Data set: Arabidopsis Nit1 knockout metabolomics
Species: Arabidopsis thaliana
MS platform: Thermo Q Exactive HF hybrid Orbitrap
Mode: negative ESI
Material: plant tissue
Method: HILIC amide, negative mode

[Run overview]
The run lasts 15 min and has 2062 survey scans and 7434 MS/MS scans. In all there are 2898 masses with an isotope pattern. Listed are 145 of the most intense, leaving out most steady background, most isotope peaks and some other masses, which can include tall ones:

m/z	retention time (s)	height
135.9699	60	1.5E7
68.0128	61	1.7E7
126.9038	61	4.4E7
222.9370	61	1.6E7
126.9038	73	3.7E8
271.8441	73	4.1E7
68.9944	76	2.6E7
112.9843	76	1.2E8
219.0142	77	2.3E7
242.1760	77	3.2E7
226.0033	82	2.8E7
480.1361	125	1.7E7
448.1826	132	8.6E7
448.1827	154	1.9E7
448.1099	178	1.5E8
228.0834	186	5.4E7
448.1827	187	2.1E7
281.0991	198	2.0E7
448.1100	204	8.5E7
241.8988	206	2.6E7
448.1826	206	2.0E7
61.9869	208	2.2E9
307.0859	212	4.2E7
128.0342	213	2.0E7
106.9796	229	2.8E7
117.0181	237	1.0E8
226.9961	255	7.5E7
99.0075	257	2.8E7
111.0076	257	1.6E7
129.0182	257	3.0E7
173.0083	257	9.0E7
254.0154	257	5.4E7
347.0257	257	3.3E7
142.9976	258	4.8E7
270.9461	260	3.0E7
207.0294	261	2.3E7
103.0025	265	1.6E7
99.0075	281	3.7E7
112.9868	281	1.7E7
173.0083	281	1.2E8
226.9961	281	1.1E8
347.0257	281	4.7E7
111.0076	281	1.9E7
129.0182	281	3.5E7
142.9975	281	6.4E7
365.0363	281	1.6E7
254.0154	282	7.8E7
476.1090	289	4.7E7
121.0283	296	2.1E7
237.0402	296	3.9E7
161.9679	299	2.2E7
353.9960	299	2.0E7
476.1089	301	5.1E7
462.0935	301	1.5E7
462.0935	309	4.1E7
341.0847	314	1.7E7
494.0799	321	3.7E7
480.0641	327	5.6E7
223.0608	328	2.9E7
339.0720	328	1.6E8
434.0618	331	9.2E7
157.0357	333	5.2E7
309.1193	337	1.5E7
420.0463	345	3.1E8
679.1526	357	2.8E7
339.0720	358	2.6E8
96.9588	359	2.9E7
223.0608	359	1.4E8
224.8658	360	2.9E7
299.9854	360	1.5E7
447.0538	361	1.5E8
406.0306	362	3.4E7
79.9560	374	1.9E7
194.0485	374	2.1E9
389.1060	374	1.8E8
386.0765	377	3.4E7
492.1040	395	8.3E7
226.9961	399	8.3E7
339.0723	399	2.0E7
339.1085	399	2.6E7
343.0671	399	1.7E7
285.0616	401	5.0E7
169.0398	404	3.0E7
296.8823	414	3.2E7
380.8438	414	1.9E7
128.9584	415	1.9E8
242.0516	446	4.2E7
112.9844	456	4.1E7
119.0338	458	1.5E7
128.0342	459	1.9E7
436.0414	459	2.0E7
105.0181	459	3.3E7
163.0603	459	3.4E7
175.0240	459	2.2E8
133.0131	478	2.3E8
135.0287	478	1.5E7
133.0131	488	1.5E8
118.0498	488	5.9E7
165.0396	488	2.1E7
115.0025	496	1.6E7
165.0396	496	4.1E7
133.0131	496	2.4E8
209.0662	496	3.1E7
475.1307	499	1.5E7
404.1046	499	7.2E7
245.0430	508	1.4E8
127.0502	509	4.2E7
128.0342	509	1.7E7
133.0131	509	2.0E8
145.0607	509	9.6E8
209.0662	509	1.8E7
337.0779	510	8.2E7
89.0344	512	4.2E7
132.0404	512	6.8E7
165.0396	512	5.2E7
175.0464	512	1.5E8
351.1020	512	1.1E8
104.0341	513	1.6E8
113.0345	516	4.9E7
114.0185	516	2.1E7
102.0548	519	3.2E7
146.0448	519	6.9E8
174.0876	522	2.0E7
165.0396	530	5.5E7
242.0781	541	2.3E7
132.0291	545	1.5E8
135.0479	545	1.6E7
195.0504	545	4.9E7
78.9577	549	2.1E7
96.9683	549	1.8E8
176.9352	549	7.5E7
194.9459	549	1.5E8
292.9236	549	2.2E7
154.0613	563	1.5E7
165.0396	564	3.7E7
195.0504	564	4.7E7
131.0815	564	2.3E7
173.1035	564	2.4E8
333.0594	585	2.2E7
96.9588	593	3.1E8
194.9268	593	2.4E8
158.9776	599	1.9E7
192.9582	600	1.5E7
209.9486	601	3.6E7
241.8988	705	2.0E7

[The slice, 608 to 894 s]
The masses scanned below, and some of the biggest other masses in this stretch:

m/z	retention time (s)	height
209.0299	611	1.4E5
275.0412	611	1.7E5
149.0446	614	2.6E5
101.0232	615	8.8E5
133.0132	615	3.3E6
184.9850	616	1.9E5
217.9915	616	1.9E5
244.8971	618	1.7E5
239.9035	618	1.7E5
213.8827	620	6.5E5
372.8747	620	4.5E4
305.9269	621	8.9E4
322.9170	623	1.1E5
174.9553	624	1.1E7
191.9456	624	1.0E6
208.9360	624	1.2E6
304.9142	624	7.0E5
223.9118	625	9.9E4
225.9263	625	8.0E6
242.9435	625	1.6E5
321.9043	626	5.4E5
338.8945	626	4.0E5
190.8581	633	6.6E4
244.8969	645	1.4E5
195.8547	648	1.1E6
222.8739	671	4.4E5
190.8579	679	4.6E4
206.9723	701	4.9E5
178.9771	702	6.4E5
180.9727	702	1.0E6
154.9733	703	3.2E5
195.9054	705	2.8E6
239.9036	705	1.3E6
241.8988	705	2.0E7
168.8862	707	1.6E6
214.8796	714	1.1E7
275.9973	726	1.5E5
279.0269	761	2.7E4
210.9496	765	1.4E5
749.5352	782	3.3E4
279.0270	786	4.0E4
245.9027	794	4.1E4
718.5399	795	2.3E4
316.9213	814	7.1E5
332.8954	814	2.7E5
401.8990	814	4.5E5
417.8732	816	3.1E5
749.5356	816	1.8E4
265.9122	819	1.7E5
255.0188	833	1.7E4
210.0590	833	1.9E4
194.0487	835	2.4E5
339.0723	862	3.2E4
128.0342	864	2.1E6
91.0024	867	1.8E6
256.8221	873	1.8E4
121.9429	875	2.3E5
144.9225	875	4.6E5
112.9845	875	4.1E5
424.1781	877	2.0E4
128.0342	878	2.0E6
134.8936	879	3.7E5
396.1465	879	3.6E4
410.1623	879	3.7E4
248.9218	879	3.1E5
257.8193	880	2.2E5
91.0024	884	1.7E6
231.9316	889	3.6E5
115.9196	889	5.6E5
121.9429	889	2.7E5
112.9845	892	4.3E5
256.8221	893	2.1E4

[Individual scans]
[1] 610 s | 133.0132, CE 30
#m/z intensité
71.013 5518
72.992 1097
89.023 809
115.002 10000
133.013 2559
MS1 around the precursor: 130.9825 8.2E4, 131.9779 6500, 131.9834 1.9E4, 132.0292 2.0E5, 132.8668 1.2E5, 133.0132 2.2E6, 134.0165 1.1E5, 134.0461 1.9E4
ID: Composition C4H5O5-; not identified further. Confidence 0.92.
Assigned peaks:
- 71.013 C3H3O2-
- 72.992 C2HO3-
- 89.023 C3H5O3-
- 115.002 C4H3O4-
- 133.013 C4H5O5- precursor

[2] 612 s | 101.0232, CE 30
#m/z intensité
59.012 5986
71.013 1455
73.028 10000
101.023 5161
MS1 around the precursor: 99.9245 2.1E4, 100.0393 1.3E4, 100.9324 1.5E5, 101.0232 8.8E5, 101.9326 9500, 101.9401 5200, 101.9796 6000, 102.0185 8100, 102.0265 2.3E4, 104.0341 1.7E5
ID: Composition C4H5O3-; not identified further. Confidence 0.91.
Assigned peaks:
- 59.012 C2H3O2-
- 71.013 C3H3O2-
- 73.028 C3H5O2-
- 101.023 C4H5O3- precursor

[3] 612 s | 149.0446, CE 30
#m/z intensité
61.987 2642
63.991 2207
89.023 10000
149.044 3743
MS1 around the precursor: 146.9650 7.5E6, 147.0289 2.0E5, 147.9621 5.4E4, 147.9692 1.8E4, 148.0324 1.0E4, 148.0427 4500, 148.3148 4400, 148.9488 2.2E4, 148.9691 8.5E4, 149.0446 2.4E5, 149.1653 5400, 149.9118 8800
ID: Composition C5H9O5-; not identified further. Confidence 0.92.
Assigned peaks:
- 89.023 C3H5O3-
- 149.044 C5H9O5- precursor

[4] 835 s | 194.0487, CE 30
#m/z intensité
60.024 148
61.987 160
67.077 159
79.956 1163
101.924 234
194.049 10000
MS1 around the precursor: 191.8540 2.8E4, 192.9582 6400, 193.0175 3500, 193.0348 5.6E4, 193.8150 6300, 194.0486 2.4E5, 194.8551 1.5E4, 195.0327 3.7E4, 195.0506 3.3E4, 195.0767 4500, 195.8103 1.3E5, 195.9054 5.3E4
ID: Tentative composition C6H12NO4S-. Confidence 0.52.

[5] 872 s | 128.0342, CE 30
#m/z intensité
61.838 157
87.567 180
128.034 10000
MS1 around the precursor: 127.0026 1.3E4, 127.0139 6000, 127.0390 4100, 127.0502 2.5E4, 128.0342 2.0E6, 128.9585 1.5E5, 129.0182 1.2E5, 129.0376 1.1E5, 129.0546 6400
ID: Tentative composition C5H6NO3-. This scan alone may not settle the call.

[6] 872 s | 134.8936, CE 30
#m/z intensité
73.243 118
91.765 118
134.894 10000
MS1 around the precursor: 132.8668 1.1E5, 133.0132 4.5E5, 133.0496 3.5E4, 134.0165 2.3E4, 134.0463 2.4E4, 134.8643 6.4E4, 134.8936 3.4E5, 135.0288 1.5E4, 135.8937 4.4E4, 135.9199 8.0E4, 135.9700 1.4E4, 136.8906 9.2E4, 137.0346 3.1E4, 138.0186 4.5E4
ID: Likely inorganic or metal-containing ion. This scan alone may not settle the call. Confidence 0.75.

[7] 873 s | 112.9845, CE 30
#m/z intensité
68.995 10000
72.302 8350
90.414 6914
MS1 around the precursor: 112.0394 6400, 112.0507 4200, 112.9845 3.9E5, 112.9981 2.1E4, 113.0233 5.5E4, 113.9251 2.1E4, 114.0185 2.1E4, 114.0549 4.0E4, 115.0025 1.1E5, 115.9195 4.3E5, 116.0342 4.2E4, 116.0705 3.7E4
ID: Composition C2F3O2-; not identified further. This scan alone may not settle the call. Much of the strong signal is not assigned to this ion.

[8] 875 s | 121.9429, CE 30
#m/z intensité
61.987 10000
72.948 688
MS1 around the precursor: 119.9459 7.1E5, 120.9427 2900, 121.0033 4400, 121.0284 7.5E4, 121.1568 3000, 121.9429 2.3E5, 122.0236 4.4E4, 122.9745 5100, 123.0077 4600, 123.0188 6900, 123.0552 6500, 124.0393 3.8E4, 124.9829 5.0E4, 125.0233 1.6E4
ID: Likely inorganic or metal-containing ion. This scan alone may not settle the call. Confidence 0.77.

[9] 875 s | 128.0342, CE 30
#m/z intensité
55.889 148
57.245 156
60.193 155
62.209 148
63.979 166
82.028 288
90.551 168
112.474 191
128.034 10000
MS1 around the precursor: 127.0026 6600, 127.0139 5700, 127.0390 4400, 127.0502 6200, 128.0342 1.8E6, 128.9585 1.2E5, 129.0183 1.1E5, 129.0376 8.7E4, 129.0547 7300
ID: Tentative composition C5H6NO3-. This scan alone may not settle the call.

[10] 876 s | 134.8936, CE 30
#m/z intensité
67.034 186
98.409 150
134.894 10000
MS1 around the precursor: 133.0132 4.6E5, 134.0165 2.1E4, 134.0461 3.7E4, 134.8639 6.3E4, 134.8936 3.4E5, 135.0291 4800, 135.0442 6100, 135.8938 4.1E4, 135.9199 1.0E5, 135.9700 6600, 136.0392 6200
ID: Likely inorganic or metal-containing ion. This scan alone may not settle the call. Confidence 0.76.

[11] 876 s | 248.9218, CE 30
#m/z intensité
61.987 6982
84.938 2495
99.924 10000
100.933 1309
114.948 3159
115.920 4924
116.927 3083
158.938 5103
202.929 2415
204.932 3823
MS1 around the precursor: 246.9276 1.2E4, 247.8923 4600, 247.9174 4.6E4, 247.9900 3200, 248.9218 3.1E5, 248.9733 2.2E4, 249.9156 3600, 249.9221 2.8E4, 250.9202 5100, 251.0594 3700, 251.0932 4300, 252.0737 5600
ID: Likely inorganic or metal-containing ion. Confidence 0.80.

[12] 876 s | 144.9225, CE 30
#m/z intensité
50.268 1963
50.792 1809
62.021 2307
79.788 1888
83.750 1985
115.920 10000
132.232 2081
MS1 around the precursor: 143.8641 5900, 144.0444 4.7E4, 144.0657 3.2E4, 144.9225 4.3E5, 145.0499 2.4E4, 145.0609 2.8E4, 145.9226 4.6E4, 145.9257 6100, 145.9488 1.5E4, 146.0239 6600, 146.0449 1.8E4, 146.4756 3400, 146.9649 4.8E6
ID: Likely inorganic or metal-containing ion. This scan alone may not settle the call. Confidence 0.78.

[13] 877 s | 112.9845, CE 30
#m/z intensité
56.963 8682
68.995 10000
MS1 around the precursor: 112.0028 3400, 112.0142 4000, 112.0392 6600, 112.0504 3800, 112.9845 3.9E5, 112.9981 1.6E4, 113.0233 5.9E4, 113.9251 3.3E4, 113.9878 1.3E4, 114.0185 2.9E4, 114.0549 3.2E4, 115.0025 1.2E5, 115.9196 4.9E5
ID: [M-H]- of C2HF3O2, probably Trifluoroacetic acid, O=C(O)C(F)(F)F. This scan alone may not settle the call. Confidence 0.74.
Structure candidates for C2HF3O2 [M-H]-, most likely first:
- Trifluoroacetic acid, O=C(O)C(F)(F)F: 0.74
- none of these: 0.26
Assigned peaks:
- 68.995 CF3-

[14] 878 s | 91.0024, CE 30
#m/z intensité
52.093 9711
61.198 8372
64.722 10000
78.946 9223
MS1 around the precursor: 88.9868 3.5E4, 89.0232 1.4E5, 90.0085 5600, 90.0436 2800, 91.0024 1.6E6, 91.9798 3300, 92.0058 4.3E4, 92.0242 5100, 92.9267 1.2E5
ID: Likely inorganic or metal-containing ion. This scan alone may not settle the call. Confidence 0.78.

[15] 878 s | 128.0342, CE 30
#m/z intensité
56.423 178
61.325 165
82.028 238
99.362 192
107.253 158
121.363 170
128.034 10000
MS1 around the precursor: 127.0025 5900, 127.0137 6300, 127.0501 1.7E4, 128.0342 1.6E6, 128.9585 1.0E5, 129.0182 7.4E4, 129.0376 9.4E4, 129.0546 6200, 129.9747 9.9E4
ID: Tentative composition C5H6NO3-. This scan alone may not settle the call.

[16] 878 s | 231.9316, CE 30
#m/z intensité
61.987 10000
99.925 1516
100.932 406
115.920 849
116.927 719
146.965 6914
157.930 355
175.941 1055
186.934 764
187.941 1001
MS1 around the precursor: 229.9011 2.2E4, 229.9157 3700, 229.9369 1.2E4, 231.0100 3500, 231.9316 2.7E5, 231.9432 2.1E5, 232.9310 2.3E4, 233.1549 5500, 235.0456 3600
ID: Likely inorganic or metal-containing ion. Confidence 0.80.

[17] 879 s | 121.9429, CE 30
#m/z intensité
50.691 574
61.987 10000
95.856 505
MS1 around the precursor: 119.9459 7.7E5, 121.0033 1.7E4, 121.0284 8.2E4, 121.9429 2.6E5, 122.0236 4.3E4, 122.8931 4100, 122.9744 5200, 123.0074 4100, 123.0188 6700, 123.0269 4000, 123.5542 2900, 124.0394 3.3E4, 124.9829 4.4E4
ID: Likely inorganic or metal-containing ion. This scan alone may not settle the call. Confidence 0.75.

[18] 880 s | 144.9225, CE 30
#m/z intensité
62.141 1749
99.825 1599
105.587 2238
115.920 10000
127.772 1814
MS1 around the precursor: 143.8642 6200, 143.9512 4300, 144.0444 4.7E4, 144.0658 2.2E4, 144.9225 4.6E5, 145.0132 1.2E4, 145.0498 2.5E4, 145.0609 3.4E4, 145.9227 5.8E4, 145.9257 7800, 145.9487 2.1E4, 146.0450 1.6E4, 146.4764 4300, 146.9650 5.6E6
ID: Likely inorganic or metal-containing ion. This scan alone may not settle the call. Confidence 0.75.

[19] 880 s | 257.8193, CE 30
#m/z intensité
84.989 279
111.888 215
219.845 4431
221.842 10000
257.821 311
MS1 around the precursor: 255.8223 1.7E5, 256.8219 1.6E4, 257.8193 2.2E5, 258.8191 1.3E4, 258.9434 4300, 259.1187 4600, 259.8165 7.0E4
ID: Likely inorganic or metal-containing ion. Confidence 0.65.

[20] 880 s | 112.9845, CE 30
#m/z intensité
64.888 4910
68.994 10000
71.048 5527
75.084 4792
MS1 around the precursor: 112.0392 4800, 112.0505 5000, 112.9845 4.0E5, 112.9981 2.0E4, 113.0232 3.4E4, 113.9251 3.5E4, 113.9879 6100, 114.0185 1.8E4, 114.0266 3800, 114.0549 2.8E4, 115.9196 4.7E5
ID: Composition C2F3O2-; not identified further. This scan alone may not settle the call. Much of the strong signal is not assigned to this ion.

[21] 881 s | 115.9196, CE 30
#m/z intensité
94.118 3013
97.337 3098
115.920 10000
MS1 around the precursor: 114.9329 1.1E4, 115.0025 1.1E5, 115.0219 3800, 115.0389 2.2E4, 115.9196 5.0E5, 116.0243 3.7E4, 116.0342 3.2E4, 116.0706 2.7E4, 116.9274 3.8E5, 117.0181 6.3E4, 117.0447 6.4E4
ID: Likely inorganic or metal-containing ion. This scan alone may not settle the call. Confidence 0.78.

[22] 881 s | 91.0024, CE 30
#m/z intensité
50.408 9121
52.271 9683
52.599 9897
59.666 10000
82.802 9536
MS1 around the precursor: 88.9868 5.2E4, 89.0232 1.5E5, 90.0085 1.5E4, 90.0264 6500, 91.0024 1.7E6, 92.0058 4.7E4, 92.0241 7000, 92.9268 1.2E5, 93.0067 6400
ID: Likely inorganic or metal-containing ion. This scan alone may not settle the call. Confidence 0.78.

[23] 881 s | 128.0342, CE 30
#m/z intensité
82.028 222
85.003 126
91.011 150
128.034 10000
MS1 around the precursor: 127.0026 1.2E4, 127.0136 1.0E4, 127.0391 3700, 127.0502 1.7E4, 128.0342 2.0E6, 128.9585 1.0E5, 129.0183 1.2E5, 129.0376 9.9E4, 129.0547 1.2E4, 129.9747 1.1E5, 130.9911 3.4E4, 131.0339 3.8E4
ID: Tentative composition C5H6NO3-.

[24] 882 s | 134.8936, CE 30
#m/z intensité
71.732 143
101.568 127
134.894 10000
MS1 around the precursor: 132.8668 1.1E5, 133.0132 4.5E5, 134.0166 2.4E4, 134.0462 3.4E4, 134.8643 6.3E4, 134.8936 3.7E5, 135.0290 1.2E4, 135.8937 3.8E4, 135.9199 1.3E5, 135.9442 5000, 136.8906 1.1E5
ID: Likely inorganic or metal-containing ion. This scan alone may not settle the call. Confidence 0.74.

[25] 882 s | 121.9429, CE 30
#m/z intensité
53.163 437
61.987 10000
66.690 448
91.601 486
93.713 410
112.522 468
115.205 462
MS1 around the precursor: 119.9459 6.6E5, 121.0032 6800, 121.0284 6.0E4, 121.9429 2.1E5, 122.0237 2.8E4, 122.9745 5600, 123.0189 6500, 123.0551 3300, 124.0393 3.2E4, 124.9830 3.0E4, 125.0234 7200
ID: Likely inorganic or metal-containing ion. This scan alone may not settle the call. Confidence 0.77.

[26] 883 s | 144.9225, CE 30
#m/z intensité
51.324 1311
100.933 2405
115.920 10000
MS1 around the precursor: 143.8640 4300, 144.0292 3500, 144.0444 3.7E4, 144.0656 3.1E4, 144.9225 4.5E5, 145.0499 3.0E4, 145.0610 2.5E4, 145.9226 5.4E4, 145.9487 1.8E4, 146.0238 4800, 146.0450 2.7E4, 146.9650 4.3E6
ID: Likely inorganic or metal-containing ion. Confidence 0.80.

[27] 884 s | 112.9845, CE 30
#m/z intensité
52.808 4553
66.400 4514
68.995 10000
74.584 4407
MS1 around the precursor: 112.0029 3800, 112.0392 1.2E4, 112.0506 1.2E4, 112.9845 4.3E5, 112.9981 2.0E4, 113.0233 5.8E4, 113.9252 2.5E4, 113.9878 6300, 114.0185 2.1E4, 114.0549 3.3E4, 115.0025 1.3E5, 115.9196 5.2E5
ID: Composition C2F3O2-; not identified further. This scan alone may not settle the call. Much of the strong signal is not assigned to this ion.

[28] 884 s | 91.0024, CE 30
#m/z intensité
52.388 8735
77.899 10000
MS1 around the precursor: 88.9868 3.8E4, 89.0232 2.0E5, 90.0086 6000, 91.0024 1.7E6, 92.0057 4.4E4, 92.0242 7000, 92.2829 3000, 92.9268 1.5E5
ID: Likely inorganic or metal-containing ion. This scan alone may not settle the call. Confidence 0.78.

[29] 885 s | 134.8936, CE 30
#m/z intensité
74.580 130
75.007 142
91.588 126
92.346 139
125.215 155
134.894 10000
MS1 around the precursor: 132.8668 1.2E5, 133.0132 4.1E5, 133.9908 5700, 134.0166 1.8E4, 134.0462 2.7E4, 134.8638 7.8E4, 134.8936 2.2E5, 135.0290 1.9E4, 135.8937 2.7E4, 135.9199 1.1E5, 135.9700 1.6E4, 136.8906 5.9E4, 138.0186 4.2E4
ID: Likely inorganic or metal-containing ion. This scan alone may not settle the call. Confidence 0.76.

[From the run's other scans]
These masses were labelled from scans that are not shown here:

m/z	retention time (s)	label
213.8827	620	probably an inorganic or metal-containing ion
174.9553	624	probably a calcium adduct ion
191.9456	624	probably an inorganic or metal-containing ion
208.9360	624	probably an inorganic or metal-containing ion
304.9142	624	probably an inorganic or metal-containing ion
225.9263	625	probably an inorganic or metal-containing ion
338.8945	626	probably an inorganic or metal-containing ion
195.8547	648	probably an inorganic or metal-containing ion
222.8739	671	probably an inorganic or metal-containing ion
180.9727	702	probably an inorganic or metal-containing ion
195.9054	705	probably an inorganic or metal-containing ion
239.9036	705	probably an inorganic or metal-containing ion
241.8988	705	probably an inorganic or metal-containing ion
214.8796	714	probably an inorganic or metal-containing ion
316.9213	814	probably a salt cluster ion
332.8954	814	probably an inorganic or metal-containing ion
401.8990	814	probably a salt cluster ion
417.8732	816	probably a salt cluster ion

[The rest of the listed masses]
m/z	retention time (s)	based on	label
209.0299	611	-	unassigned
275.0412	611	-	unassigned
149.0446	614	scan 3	C5H9O5-
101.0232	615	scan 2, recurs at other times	C4H5O3- (perhaps background, or a peak's tail)
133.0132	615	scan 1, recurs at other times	C4H5O5- (perhaps background, or a peak's tail)
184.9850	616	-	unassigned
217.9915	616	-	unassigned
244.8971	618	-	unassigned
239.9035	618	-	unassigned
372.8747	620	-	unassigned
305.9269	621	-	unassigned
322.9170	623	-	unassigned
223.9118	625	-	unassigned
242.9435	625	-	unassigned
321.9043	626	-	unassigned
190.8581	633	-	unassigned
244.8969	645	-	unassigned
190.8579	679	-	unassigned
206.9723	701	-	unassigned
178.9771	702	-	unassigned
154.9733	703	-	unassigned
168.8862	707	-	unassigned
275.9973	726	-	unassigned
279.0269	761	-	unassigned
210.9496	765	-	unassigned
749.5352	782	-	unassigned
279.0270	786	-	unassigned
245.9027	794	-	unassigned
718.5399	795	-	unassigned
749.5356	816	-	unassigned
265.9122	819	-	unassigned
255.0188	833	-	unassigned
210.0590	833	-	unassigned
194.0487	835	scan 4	tentatively C6H12NO4S-
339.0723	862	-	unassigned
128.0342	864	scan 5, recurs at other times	tentatively C5H6NO3- (perhaps background, or a peak's tail)
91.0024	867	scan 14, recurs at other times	probably an inorganic or metal-containing ion (perhaps background, or a peak's tail)
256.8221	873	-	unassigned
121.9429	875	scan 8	probably an inorganic or metal-containing ion
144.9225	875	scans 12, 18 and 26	probably an inorganic or metal-containing ion
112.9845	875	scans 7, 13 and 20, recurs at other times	likely Trifluoroacetic acid, C2HF3O2 [M-H]-, usually a lab contaminant (perhaps background, or a peak's tail)
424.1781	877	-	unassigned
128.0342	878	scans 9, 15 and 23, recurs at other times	tentatively C5H6NO3- (perhaps background, or a peak's tail)
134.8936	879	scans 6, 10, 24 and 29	probably an inorganic or metal-containing ion
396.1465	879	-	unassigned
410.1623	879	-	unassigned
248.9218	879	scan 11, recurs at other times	probably an inorganic or metal-containing ion (perhaps background, or a peak's tail)
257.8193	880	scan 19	probably an inorganic or metal-containing ion
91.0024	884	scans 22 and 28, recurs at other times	probably an inorganic or metal-containing ion (perhaps background, or a peak's tail)
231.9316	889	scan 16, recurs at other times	probably an inorganic or metal-containing ion (perhaps background, or a peak's tail)
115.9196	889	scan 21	probably an inorganic or metal-containing ion
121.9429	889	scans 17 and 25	probably an inorganic or metal-containing ion
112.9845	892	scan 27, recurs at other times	probably C2F3O2- (the spectrum may be mixed) (perhaps background, or a peak's tail)
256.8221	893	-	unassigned